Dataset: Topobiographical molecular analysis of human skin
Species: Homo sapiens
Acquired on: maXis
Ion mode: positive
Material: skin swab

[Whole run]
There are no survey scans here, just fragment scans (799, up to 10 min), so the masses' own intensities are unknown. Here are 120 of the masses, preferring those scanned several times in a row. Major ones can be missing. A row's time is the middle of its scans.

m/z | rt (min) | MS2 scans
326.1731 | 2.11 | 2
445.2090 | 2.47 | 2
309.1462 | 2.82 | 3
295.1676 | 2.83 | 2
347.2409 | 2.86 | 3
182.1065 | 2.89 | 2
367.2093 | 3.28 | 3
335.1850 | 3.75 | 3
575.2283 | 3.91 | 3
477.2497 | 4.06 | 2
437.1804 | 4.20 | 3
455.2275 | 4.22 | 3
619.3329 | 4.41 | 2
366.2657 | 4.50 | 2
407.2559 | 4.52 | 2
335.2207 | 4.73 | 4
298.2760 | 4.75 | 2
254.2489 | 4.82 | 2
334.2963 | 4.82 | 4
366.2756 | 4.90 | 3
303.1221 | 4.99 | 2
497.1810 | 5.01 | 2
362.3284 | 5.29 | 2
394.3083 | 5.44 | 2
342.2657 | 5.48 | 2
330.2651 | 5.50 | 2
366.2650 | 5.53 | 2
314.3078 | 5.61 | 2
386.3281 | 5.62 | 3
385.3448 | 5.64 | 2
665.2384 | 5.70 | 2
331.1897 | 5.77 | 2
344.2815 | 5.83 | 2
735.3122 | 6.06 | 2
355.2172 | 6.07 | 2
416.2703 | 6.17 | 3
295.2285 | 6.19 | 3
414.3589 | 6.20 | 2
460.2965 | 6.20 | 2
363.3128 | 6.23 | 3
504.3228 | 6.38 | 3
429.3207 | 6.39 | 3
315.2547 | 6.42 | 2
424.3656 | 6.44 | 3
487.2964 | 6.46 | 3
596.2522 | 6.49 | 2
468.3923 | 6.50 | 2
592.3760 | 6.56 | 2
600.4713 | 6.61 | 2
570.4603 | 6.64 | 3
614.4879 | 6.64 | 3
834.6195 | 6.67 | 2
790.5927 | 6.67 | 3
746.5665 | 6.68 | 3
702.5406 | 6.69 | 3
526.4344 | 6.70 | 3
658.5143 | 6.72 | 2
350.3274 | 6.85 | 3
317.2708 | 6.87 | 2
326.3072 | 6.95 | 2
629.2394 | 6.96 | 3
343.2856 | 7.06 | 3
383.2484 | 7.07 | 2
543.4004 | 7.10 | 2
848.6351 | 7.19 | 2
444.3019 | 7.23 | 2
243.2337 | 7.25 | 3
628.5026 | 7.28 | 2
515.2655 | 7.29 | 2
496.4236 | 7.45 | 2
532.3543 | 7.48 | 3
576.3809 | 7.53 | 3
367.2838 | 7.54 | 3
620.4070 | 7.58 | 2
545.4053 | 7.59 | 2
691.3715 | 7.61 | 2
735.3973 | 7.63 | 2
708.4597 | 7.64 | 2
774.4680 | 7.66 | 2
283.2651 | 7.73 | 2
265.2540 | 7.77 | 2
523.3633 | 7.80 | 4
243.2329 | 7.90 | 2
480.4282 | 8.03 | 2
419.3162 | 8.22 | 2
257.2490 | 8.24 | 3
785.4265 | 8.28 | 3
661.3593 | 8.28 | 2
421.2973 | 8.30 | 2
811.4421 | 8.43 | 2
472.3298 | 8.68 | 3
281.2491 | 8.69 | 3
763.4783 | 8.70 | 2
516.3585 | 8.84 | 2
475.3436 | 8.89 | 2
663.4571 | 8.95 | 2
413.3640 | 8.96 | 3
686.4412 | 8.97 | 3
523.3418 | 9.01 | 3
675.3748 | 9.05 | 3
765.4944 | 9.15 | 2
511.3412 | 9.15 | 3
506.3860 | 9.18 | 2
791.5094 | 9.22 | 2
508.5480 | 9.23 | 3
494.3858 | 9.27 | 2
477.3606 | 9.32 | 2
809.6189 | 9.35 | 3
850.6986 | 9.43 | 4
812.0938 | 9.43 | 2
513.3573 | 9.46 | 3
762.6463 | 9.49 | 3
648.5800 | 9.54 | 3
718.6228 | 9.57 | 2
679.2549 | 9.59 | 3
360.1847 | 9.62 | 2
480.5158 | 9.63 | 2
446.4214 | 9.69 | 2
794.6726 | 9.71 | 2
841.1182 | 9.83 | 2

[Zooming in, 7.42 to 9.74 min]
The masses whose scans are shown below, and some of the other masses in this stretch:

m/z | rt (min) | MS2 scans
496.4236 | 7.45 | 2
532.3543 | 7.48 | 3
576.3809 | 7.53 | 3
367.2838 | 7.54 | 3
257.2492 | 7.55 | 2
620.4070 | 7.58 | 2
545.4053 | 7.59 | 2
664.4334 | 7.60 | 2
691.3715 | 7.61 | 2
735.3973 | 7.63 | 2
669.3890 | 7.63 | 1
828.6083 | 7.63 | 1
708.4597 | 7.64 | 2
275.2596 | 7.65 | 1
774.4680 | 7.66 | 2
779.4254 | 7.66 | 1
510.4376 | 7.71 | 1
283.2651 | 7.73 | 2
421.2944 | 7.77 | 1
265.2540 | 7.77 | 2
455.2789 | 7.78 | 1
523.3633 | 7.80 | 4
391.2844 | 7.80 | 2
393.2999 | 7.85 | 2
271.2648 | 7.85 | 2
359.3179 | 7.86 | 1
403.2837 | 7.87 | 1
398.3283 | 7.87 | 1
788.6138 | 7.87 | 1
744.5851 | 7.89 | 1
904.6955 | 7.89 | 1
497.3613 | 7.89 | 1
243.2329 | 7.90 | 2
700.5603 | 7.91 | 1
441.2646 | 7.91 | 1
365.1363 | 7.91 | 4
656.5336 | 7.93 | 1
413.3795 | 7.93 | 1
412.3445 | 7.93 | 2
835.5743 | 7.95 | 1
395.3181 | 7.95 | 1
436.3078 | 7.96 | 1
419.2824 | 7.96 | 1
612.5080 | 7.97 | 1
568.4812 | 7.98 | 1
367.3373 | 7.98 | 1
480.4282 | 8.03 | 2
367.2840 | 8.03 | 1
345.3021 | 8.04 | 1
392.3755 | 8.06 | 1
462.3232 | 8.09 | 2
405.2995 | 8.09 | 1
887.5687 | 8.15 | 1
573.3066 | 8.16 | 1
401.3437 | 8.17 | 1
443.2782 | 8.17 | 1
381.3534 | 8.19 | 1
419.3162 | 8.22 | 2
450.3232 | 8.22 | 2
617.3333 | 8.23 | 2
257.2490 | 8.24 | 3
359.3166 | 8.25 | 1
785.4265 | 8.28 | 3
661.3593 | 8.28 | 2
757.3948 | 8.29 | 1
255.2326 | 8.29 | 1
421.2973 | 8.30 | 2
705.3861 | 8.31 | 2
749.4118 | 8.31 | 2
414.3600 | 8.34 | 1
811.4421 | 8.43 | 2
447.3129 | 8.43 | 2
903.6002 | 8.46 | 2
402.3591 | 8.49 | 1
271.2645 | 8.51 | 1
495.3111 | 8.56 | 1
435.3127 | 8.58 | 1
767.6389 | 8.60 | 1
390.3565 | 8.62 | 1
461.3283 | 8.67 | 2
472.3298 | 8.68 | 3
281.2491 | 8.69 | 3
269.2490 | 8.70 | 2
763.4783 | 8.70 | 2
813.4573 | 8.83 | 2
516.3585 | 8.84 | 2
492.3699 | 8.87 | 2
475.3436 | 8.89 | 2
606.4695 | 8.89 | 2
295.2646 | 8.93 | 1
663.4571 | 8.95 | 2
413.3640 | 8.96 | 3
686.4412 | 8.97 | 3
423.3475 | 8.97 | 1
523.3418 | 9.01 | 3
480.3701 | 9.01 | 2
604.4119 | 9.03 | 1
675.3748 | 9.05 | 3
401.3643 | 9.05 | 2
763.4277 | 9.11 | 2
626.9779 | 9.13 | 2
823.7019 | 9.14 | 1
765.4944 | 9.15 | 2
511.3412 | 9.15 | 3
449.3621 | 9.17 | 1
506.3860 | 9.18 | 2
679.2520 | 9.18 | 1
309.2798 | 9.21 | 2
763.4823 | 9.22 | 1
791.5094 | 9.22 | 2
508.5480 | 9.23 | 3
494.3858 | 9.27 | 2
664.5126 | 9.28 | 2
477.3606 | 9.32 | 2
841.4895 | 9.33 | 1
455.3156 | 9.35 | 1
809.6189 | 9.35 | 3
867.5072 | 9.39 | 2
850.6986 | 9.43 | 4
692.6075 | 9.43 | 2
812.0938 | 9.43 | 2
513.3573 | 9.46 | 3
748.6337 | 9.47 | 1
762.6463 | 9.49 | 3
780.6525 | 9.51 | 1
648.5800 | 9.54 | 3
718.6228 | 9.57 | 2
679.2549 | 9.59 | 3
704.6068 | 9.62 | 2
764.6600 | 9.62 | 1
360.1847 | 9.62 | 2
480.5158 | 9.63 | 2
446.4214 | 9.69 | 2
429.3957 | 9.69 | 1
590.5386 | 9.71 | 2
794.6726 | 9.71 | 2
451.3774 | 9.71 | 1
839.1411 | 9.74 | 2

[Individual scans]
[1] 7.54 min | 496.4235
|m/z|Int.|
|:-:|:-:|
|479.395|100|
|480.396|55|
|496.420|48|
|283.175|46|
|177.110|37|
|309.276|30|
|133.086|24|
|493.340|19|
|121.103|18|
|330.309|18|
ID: Tentative composition C26H58NO7+. A better scan would help confirm this.

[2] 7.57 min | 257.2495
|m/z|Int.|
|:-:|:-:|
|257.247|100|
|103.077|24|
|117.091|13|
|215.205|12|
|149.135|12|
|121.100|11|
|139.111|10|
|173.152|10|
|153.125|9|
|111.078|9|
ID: Ion C16H33O2+, likely [M+H]+ of C16H32O2; structure open.

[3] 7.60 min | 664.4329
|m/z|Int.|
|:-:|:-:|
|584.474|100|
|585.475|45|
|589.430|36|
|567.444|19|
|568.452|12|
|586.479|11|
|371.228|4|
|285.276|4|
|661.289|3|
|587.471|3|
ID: Tentative composition C30H66NO12S+.

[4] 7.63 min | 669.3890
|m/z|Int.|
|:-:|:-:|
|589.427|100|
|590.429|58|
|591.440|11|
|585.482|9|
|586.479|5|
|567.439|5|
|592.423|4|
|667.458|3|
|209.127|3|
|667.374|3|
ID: Tentative composition C30H62NaO12S+. A better scan would help confirm this. (p = 0.65).
Peak formulas, by exact mass: m/z 589.427 C30H62NaO9+ loss of SO3
Structure candidates for C30H62O12S [M+Na]+, most likely first: CCCCCCCCCCCCCCOCCOCCOCCOCCOCCOCCOCCOCCOS(=O)(=O)O 0.38 | something else 0.62

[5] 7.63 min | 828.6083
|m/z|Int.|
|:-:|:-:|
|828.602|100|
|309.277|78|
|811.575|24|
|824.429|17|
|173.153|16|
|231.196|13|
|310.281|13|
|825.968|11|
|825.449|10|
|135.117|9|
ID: Ion C42H86NO14+, likely [M+NH4]+ of C42H82O14; structure open. A better scan would help confirm this. (p = 0.82).
Peak formulas, by exact mass: m/z 135.117 C10H15+ | m/z 173.153 C10H21O2+ | m/z 231.196 C13H27O3+ | m/z 309.277 C20H37O2+ | m/z 811.575 C42H83O14+ loss of NH3 | m/z 828.602 C42H86NO14+ (precursor)
Structure candidates for C42H82O14 [M+NH4]+, most likely first: CCCCCCCCC=CCCCCCCCC(=O)OCCOCCOCCOCCOCCOCCOCCOCCOCCOCCOCCOCCO 0.46 | CCCCCCCCC=CCCCCCCCC(=O)C(O)COCCOCCOCCOCCOCCOCCOCCOCCOCCOCCOCCO 0.04 | something else 0.50

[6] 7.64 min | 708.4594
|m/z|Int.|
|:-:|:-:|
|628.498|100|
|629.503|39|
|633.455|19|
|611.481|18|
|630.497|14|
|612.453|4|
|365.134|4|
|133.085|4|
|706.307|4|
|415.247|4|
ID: Tentative composition C32H70NO13S+. Another ion of the same compound would help confirm this.

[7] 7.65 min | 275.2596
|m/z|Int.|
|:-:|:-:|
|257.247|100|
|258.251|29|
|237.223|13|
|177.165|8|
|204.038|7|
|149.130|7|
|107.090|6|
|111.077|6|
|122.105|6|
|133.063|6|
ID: Ion C16H35O3+, likely [M+H]+ of C16H34O3; structure open. A better scan would help confirm this. (p = 0.79).
Peak formulas, by exact mass: m/z 257.247 C16H33O2+ loss of H2O

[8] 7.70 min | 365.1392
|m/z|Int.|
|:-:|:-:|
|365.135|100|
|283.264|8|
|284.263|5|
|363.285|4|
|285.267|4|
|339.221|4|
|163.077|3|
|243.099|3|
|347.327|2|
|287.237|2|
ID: Tentative composition C20H22NaO5+. Another ion of the same compound would help confirm this.

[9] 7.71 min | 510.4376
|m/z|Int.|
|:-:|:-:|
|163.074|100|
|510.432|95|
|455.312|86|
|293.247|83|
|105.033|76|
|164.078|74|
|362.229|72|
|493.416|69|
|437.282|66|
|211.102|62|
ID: Ion formula C27H60NO7+; adduct and structure open. A better scan would help confirm this.

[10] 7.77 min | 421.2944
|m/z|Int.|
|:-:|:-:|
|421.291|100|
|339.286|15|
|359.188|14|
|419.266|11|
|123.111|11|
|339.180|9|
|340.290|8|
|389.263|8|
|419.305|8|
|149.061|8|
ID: Tentative composition C23H42NaO5+. Another ion of the same compound would help confirm this.

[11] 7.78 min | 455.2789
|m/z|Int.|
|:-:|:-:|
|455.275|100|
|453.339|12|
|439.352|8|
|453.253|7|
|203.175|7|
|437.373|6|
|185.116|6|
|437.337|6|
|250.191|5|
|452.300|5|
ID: Tentative composition C28H39O5+. This spectrum alone may not be enough to confirm it.

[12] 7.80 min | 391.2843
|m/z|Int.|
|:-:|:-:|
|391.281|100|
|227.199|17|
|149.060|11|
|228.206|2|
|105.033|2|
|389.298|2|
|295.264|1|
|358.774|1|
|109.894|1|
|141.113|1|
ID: Ion C22H40NaO4+, likely [M+Na]+ of C22H40O4; structure open. Another ion of the same compound would help confirm this. (p = 0.90).
Peak formulas, by exact mass: m/z 105.033 C7H5O+ | m/z 149.060 C9H9O2+ | m/z 227.199 C14H27O2+ loss of C8H13NaO2 | m/z 295.264 C19H35O2+ loss of C3H5NaO2 | m/z 391.281 C22H40NaO4+ (precursor)

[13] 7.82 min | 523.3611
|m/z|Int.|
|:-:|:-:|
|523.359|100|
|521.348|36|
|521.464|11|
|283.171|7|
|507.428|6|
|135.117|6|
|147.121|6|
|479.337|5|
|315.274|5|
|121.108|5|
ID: Ion formula C28H52NaO7+; adduct and structure open. Another ion of the same compound would help confirm this.

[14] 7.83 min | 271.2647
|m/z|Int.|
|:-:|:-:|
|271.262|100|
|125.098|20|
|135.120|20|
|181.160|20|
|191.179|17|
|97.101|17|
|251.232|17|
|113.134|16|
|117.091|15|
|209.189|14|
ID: Tentative composition C17H35O2+. A better scan would help confirm this.

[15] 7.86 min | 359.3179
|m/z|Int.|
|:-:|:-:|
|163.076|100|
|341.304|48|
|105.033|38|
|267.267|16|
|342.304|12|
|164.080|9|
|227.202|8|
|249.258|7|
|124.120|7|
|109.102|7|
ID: Ion formula C21H43O4+; adduct and structure open. A better scan would help confirm this.

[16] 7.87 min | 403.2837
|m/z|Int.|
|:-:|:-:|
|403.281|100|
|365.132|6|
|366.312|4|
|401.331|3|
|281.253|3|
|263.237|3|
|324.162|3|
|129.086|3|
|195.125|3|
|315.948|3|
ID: Tentative composition C23H40NaO4+. Another ion of the same compound would help confirm this.

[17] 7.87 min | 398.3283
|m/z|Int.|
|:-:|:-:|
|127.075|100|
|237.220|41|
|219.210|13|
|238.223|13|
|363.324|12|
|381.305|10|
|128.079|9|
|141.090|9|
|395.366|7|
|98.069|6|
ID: Tentative composition C23H44NO4+. (p = 0.62).
Peak formulas, by exact mass: m/z 127.075 C7H11O2+ | m/z 141.090 C8H13O2+ | m/z 219.210 C16H27+ loss of C7H17NO4 | m/z 237.220 C16H29O+ loss of C7H15NO3

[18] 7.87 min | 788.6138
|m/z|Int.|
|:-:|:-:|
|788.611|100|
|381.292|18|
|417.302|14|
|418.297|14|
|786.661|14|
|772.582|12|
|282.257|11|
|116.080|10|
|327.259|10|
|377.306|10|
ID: Tentative composition C40H86NO13+. A better scan would help confirm this.

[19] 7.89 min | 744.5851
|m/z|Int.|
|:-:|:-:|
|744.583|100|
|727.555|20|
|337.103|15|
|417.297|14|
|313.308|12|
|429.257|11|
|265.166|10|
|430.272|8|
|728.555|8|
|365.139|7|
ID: Ion formula C38H82NO12+; adduct and structure open. (p = 0.92). Class: Organooxygen compounds. A better scan would help confirm this.
Peak formulas, by exact mass: m/z 313.308 C20H41O2+ | m/z 727.555 C38H79O12+ loss of NH3 | m/z 728.555 C37H78NO12+ loss of CH4 | m/z 744.583 C38H82NO12+ (precursor)

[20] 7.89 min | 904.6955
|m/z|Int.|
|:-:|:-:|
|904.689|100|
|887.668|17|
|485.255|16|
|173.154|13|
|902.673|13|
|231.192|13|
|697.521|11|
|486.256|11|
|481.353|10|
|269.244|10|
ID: Tentative composition C46H98NO15+. Another ion of the same compound would help confirm this. (p = 0.69).
Peak formulas, by exact mass: m/z 173.154 C10H21O2+ | m/z 231.192 C13H27O3+ | m/z 269.244 C17H33O2+ | m/z 481.353 C28H49O6+ | m/z 887.668 C46H95O15+ loss of NH3 | m/z 904.689 C46H98NO15+ (precursor)

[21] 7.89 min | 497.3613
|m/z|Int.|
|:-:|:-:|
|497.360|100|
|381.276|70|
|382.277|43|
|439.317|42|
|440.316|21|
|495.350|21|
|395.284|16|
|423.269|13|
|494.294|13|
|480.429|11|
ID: Tentative composition C30H50NaO4+. Another ion of the same compound would help confirm this.

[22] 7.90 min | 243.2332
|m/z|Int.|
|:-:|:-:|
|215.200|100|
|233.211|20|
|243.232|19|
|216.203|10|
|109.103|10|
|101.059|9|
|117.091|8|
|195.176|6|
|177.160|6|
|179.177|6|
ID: Ion C15H31O2+, likely [M+H]+ of C15H30O2; structure open. A better scan would help confirm this. (p = 0.83).
Peak formulas, by exact mass: m/z 101.059 C5H9O2+ loss of C10H22 | m/z 117.091 C6H13O2+ loss of C9H18 | m/z 179.177 C13H23+ | m/z 215.200 C13H27O2+ loss of C2H4 | m/z 243.232 C15H31O2+ (precursor)
Structure candidates for C15H30O2 [M+H]+, most likely first: Ethyl tridecanoate, CCCCCCCCCCCCC(=O)OCC 0.37 | Heptyl octanoate, CCCCCCCOC(=O)CCCCCCC 0.05 | Methyl tetradecanoate, CCCCCCCCCCCCCC(=O)OC 0.03 | something else 0.55

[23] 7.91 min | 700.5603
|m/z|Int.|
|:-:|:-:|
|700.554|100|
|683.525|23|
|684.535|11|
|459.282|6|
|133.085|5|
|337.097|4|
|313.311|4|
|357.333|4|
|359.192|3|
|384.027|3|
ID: Tentative composition C36H78NO11+. A better scan would help confirm this.

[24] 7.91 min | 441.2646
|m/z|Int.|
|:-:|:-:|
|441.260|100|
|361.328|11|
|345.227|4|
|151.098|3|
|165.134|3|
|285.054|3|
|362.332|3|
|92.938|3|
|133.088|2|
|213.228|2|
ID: Tentative composition C25H38NaO5+. Another ion of the same compound would help confirm this.

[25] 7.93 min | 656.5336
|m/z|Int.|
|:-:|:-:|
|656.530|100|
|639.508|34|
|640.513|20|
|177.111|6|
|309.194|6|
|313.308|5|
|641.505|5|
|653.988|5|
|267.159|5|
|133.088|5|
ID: Ion C34H74NO10+, likely [M+NH4]+ of C34H70O10; structure open. A better scan would help confirm this. (p = 0.76).
Peak formulas, by exact mass: m/z 267.159 C15H23O4+ | m/z 313.308 C20H41O2+ | m/z 639.508 C34H71O10+ loss of NH3 | m/z 656.530 C34H74NO10+ (precursor)
Structure candidates for C34H70O10 [M+NH4]+, most likely first: CCCCCCCCCCCCCCCCOCCOCCOCCOCCOCCOCCOCCOCCOCCO 0.37 | something else 0.63

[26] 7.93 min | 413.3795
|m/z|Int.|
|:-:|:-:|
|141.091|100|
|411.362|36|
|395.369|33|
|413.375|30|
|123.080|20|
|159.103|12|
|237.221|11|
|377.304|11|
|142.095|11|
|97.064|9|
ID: Tentative composition C29H49O+. A better scan would help confirm this.

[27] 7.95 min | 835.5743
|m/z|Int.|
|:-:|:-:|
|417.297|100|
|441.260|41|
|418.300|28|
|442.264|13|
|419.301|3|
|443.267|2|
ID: Tentative composition C42H84NaO14+. Another ion of the same compound would help confirm this. (p = 0.70)

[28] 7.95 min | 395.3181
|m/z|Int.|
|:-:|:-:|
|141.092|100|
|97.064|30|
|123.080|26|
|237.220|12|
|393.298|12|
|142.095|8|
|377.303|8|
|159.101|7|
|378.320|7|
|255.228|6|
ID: Tentative composition C24H43O4+. (p = 0.59).
Peak formulas, by exact mass: m/z 97.064 C6H9O+ | m/z 123.080 C8H11O+ | m/z 141.092 C8H13O2+ | m/z 159.101 C8H15O3+ | m/z 237.220 C16H29O+ loss of C8H14O3 | m/z 255.228 C16H31O2+ loss of C8H12O2 | m/z 377.303 C24H41O3+ loss of H2O

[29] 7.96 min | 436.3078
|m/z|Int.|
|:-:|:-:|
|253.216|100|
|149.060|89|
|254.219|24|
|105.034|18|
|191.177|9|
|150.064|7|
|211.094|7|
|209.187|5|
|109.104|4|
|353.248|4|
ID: Ion C25H42NO5+, likely [M+NH4]+ of C25H38O5; structure open. (p = 0.88). Class: Benzene and substituted derivatives.
Peak formulas, by exact mass: m/z 105.034 C7H5O+ | m/z 149.060 C9H9O2+ | m/z 191.177 C14H23+ | m/z 209.187 C14H25O+ | m/z 211.094 C11H15O4+ | m/z 253.216 C16H29O2+ loss of C9H13NO3 | m/z 353.248 C24H33O2+
Structure candidates for C25H38O5 [M+NH4]+, most likely first: CCCCC=CCCCCCCCC(=O)OCCOCCOC(=O)c1ccccc1 (in silico) 0.12 | something else 0.88

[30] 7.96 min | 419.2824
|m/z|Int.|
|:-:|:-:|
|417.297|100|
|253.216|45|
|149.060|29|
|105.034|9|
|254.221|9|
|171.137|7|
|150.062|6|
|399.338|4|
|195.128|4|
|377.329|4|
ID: Appears at about the same time as scan 29, and the two masses fit one molecule, C25H38O5, as [M+NH4]+ there and [M+H]+ here. The ion is then C25H39O5+.

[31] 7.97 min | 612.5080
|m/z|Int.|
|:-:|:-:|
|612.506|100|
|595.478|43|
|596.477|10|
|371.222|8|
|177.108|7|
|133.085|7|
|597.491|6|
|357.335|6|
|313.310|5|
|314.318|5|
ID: Tentative composition C32H70NO9+. Another ion of the same compound would help confirm this. (p = 0.57).
Peak formulas, by exact mass: m/z 313.310 C20H41O2+ | m/z 371.222 C16H35O9+ | m/z 595.478 C32H67O9+ loss of NH3 | m/z 596.477 C31H66NO9+ loss of CH4 | m/z 612.506 C32H70NO9+ (precursor)

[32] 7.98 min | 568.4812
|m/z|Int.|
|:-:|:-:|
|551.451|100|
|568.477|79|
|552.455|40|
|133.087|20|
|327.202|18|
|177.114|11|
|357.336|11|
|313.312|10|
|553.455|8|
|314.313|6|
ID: [M+NH4]+ of C30H62O8; a weak lead is CCCCCCCCCCCCCCCCOCCOCCOCCOCCOCCOCCOCCO or something close to it. (p = 0.53). Class: Organooxygen compounds.
Peak formulas, by exact mass: m/z 327.202 C14H31O8+ | m/z 551.451 C30H63O8+ loss of NH3 | m/z 568.477 C30H66NO8+ (precursor)

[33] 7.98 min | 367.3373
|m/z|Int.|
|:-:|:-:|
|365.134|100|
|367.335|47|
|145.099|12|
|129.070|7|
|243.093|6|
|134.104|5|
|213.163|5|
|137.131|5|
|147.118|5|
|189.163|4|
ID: Tentative composition C27H43+. A better scan would help confirm this.

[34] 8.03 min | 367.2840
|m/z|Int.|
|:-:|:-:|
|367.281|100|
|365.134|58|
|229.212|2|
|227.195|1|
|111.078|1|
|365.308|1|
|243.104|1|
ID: Tentative composition C20H40NaO4+. Another ion of the same compound would help confirm this.

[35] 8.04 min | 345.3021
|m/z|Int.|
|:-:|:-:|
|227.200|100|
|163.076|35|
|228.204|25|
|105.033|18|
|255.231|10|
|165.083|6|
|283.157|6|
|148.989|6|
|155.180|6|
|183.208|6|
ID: Tentative composition C20H41O4+. Another ion of the same compound would help confirm this. (p = 0.52).
Peak formulas, by exact mass: m/z 155.180 C11H23+ loss of C9H18O4 | m/z 183.208 C13H27+ loss of C7H14O4 | m/z 227.200 C14H27O2+ loss of C6H14O2 | m/z 255.231 C16H31O2+ loss of C4H10O2

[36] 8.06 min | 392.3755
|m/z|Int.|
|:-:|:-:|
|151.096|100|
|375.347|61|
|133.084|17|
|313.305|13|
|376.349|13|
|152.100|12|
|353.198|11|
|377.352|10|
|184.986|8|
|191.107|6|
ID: Ion C22H50NO4+, likely [M+NH4]+ of C22H46O4; structure open. (p = 0.73).
Peak formulas, by exact mass: m/z 151.096 C6H15O4+ | m/z 313.305 C20H41O2+ | m/z 375.347 C22H47O4+ loss of NH3
Structure candidates for C22H46O4 [M+NH4]+, most likely first: 2-[2-(2-hexadecoxyethoxy)ethoxy]ethanol, CCCCCCCCCCCCCCCCOCCOCCOCCO 0.38 | something else 0.62

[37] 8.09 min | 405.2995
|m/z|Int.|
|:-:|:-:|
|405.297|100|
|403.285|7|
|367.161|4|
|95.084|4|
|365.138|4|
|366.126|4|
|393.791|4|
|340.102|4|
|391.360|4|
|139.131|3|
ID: Tentative composition C23H42NaO4+. Another ion of the same compound would help confirm this.

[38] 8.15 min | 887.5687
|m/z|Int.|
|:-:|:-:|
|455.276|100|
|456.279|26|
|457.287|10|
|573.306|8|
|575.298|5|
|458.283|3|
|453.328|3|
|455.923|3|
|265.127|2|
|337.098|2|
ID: Tentative composition C52H80NaO10+. (p = 0.57)

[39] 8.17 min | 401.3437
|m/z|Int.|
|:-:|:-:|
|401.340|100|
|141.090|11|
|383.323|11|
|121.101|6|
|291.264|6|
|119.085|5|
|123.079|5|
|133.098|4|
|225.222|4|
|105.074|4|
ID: Tentative composition C27H45O2+. A better scan would help confirm this.

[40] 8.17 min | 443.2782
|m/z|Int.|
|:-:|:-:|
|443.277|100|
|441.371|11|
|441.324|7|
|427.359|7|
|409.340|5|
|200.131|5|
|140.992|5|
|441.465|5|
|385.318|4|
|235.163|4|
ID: Tentative composition C25H40NaO5+. Another ion of the same compound would help confirm this.

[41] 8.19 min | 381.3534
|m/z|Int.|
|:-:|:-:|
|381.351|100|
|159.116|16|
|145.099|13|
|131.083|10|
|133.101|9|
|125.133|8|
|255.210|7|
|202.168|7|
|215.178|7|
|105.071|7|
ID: Tentative composition C28H45+. A better scan would help confirm this.

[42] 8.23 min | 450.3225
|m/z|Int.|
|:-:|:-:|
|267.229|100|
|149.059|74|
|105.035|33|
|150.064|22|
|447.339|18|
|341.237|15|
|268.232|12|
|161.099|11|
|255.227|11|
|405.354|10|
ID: Ion C26H44NO5+, likely [M+NH4]+ of C26H40O5; structure open. A better scan would help confirm this. (p = 0.80).
Peak formulas, by exact mass: m/z 105.035 C7H5O+ | m/z 149.059 C9H9O2+ | m/z 267.229 C17H31O2+ loss of C9H13NO3

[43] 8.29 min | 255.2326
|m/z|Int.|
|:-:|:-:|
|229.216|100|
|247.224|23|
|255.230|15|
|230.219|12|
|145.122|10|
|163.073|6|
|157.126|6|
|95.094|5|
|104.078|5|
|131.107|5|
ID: Tentatively the lipid FA 14:1 ethyl ester (C16H30O2, [M+H]+). (p = 0.57).
Peak formulas, by exact mass: m/z 131.107 C7H15O2+ loss of C9H16 | m/z 145.122 C8H17O2+ loss of C8H14 | m/z 229.216 C14H29O2+ loss of C2H2 | m/z 255.230 C16H31O2+ (precursor)

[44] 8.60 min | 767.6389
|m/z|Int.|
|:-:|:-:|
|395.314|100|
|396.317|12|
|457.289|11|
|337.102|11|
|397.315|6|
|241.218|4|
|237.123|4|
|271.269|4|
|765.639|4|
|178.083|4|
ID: [2M+Na]+ of C22H44O4; probably 2-(2-butoxyethoxy)ethyl tetradecanoate, CCCCCCCCCCCCCC(=O)OCCOCCOCCCC or a near isomer. (p = 0.74) Class: Fatty Acyls. Another ion of the same compound would help confirm this.

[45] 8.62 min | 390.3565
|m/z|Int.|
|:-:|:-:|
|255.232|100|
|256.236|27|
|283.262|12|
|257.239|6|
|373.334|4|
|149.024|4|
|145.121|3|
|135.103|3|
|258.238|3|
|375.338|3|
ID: Elutes with scan 44, and the two masses fit one molecule, C22H44O4, as [2M+Na]+ there and [M+NH4]+ here. So this ion is probably C22H48NO4+.

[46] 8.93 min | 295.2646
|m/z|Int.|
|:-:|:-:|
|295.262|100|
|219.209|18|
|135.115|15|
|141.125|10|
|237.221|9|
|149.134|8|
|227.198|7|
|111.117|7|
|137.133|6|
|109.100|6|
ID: Tentative composition C19H35O2+. (p = 0.66).
Peak formulas, by exact mass: m/z 109.100 C8H13+ loss of C11H22O2 | m/z 111.117 C8H15+ loss of C11H20O2 | m/z 135.115 C10H15+ loss of C9H20O2 | m/z 137.133 C10H17+ loss of C9H18O2 | m/z 141.125 C9H17O+ loss of C10H18O | m/z 219.209 C16H27+ loss of C3H8O2 | m/z 227.198 C14H27O2+ loss of C5H8 | m/z 237.221 C16H29O+ loss of C3H6O | m/z 295.262 C19H35O2+ (precursor)
Structure candidates for C19H34O2 [M+H]+, most likely first: prop-2-enyl hexadec-9-enoate, C=CCOC(=O)CCCCCCCC=CCCCCCC 0.38 | [(2E)-3,7-dimethylocta-2,6-dienyl] nonanoate, CCCCCCCCC(=O)OCC=C(C)CCC=C(C)C 0.05 | something else 0.57

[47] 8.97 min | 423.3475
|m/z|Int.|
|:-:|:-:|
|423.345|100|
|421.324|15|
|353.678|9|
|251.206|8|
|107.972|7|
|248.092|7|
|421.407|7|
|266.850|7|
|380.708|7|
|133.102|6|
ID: Tentative composition C24H48NaO4+. Another ion of the same compound would help confirm this.

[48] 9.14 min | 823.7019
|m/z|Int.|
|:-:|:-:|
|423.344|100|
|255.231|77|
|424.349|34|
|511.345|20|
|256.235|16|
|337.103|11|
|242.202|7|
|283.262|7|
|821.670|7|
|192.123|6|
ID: [2M+Na]+ of C24H48O4; a weak lead is 2-(2-butoxyethoxy)ethyl hexadecanoate, CCCCCCCCCCCCCCCC(=O)OCCOCCOCCCC or something close to it. Another ion of the same compound would help confirm this. (p = 0.53).
Peak formulas, by exact mass: m/z 255.231 C16H31O2+ | m/z 283.262 C18H35O2+

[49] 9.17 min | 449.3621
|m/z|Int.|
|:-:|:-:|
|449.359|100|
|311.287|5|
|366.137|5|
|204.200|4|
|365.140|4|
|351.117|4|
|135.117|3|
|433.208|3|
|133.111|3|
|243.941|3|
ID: Ion formula C26H50NaO4+; adduct and structure open. Another ion of the same compound would help confirm this.

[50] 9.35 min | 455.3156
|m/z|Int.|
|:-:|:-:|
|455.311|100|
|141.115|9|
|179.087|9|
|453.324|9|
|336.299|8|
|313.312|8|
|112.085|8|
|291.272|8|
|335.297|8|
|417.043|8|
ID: Tentative composition C27H44NaO4+. Another ion of the same compound would help confirm this.

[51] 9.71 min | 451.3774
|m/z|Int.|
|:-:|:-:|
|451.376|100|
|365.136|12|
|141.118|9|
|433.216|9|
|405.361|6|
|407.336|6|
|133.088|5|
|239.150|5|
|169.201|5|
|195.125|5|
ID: Ion formula C26H52NaO4+; adduct and structure open. Another ion of the same compound would help confirm this.

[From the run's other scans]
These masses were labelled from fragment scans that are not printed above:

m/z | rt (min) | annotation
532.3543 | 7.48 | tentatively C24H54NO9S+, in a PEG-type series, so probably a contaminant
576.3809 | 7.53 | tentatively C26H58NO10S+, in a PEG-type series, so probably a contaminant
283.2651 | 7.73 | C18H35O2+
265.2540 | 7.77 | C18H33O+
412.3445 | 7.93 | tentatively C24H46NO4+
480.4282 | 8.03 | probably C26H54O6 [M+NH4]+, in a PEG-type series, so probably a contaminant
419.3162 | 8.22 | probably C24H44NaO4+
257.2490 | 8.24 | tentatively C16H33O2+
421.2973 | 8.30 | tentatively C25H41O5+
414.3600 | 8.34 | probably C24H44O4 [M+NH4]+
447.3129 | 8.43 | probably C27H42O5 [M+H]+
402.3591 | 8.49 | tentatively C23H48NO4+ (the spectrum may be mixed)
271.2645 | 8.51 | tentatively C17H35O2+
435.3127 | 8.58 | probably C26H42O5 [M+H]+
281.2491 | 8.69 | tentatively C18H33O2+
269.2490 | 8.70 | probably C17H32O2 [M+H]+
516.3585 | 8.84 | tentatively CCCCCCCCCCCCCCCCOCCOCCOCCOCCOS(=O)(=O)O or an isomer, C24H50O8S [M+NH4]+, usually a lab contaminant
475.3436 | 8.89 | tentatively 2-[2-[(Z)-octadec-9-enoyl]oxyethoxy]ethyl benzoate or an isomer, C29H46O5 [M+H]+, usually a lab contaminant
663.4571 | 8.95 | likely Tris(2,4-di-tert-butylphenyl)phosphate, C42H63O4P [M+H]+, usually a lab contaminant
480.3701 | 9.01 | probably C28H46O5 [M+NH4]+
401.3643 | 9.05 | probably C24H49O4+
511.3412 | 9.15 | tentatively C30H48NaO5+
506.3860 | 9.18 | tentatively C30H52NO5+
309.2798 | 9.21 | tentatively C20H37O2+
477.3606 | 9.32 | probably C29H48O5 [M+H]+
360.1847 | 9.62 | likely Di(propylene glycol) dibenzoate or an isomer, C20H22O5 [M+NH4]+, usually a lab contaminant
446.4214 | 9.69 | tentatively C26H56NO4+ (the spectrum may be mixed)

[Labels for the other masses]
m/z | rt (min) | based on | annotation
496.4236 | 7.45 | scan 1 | tentatively C26H58NO7+, in a PEG-type series, so probably a contaminant
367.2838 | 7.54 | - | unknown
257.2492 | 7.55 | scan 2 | probably C16H32O2 [M+H]+
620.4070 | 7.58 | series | likely a PEG-type polymer or detergent, one of a series 44.026 Da apart in neutral mass
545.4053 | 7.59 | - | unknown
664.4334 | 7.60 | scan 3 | tentatively C30H66NO12S+, in a PEG-type series, so probably a contaminant
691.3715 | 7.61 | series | likely a PEG-type polymer or detergent, one of a series 44.026 Da apart in neutral mass
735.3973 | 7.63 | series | likely a PEG-type polymer or detergent, one of a series 44.026 Da apart in neutral mass
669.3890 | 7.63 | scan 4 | tentatively C30H62NaO12S+
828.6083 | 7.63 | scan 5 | probably C42H82O14 [M+NH4]+
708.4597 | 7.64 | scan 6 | tentatively C32H70NO13S+, in a PEG-type series, so probably a contaminant
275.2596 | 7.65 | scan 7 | probably C16H34O3 [M+H]+
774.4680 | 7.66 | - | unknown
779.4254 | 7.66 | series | likely a PEG-type polymer or detergent, one of a series 44.026 Da apart in neutral mass
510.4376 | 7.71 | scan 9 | probably C27H60NO7+
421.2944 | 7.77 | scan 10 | tentatively C23H42NaO5+
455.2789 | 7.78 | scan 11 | tentatively C28H39O5+
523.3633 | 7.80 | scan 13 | probably C28H52NaO7+
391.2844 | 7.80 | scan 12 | probably C22H40O4 [M+Na]+
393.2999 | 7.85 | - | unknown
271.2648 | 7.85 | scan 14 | tentatively C17H35O2+
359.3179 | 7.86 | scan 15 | probably C21H43O4+
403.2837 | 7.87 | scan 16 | tentatively C23H40NaO4+
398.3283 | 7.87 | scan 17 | tentatively C23H44NO4+
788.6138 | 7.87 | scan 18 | tentatively C40H86NO13+, in a PEG-type series, so probably a contaminant
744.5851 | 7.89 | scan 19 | probably C38H82NO12+, in a PEG-type series, so probably a contaminant
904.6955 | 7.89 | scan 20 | tentatively C46H98NO15+
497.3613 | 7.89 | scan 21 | tentatively C30H50NaO4+
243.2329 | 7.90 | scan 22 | probably C15H30O2 [M+H]+
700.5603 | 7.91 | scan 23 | tentatively C36H78NO11+, in a PEG-type series, so probably a contaminant
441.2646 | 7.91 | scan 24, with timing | probably [M+Na]+ of the molecule that gives 436.3078 (C25H38O5)
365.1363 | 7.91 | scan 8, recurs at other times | tentatively C20H22NaO5+ (perhaps background, or a peak's tail)
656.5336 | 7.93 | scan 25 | probably C34H70O10 [M+NH4]+, in a PEG-type series, so probably a contaminant
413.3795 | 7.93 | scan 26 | tentatively C29H49O+
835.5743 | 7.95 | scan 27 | tentatively C42H84NaO14+
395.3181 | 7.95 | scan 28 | tentatively C24H43O4+
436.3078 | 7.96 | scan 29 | probably C25H38O5 [M+NH4]+
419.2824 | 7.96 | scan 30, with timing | probably [M+H]+ of the molecule that gives 436.3078 (C25H38O5)
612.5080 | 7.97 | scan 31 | tentatively C32H70NO9+, in a PEG-type series, so probably a contaminant
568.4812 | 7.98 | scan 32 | tentatively CCCCCCCCCCCCCCCCOCCOCCOCCOCCOCCOCCOCCO or an isomer, C30H62O8 [M+NH4]+, usually a lab contaminant
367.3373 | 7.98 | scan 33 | tentatively C27H43+
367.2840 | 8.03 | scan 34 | tentatively C20H40NaO4+
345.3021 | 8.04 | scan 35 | tentatively C20H41O4+
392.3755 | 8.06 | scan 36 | probably C22H46O4 [M+NH4]+
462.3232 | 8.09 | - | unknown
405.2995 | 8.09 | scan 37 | tentatively C23H42NaO4+
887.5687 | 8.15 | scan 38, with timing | probably [2M+Na]+ of the molecule that gives 450.3232 (C26H40O5)
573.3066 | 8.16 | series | likely a PEG-type polymer or detergent, one of a series 44.026 Da apart in neutral mass
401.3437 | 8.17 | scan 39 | tentatively C27H45O2+
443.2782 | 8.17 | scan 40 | tentatively C25H40NaO5+
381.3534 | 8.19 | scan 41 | tentatively C28H45+
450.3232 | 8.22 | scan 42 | probably C26H40O5 [M+NH4]+
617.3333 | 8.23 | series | likely a PEG-type polymer or detergent, one of a series 44.026 Da apart in neutral mass
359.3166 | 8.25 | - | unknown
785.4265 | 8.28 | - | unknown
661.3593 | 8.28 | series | likely a PEG-type polymer or detergent, one of a series 44.026 Da apart in neutral mass
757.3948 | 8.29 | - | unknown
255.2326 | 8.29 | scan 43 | tentatively FA 14:1 ethyl ester, C16H30O2 [M+H]+
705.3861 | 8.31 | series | likely a PEG-type polymer or detergent, one of a series 44.026 Da apart in neutral mass
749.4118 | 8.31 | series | likely a PEG-type polymer or detergent, one of a series 44.026 Da apart in neutral mass
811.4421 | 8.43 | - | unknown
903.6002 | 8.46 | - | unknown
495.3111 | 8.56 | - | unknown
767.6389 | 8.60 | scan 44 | likely 2-(2-butoxyethoxy)ethyl tetradecanoate or an isomer, C22H44O4 [2M+Na]+, usually a lab contaminant
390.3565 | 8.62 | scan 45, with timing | probably [M+NH4]+ of the molecule that gives 767.6389 (likely 2-(2-butoxyethoxy)ethyl tetradecanoate or an isomer), usually a lab contaminant
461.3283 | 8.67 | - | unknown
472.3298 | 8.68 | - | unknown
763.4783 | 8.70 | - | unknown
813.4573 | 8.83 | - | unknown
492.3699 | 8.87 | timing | probably [M+NH4]+ of the molecule that gives 475.3436 (C29H46O5), usually a lab contaminant
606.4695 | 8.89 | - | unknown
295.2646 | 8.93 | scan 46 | tentatively C19H35O2+
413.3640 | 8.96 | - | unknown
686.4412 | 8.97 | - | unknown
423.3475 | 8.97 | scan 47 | tentatively C24H48NaO4+
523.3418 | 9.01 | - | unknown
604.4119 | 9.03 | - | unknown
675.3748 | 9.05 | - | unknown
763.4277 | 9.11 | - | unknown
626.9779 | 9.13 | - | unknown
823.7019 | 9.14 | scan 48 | tentatively 2-(2-butoxyethoxy)ethyl hexadecanoate or an isomer, C24H48O4 [2M+Na]+, usually a lab contaminant
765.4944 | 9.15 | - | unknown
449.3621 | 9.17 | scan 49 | probably C26H50NaO4+
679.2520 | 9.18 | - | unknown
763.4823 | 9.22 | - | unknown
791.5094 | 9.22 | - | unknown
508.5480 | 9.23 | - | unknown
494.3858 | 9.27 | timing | probably [M+NH4]+ of the molecule that gives 477.3606 (C29H48O5)
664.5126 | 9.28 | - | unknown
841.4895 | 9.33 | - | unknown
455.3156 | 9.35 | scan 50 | tentatively C27H44NaO4+
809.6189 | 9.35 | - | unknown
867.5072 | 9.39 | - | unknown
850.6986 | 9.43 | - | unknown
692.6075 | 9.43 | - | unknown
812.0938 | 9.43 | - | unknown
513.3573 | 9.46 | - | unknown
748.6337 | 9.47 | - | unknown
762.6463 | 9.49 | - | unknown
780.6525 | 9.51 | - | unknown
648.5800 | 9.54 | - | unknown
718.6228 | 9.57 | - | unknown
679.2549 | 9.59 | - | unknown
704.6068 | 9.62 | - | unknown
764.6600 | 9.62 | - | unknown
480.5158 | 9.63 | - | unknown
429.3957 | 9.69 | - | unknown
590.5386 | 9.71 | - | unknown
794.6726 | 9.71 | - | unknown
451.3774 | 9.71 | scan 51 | probably C26H52NaO4+
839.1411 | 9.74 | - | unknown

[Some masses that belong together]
- At 7.96 min, 3 masses probably come from one molecule, C25H38O5: 436.3078 [M+NH4]+, 419.2824 [M+H]+ and 441.2646 [M+Na]+.
- At 8.22 min, 2 masses probably come from one molecule, C26H40O5: 450.3232 [M+NH4]+ and 887.5687 [2M+Na]+.
- At 8.60 min, 2 masses probably come from one molecule, likely 2-(2-butoxyethoxy)ethyl tetradecanoate or an isomer (C22H44O4), usually a lab contaminant: 767.6389 [2M+Na]+ and 390.3565 [M+NH4]+.
- At 8.89 min, 2 masses probably come from one molecule, tentatively 2-[2-[(Z)-octadec-9-enoyl]oxyethoxy]ethyl benzoate or an isomer (C29H46O5), usually a lab contaminant: 475.3436 [M+H]+ and 492.3699 [M+NH4]+.
- At 9.32 min, 2 masses probably come from one molecule, C29H48O5: 477.3606 [M+H]+ and 494.3858 [M+NH4]+.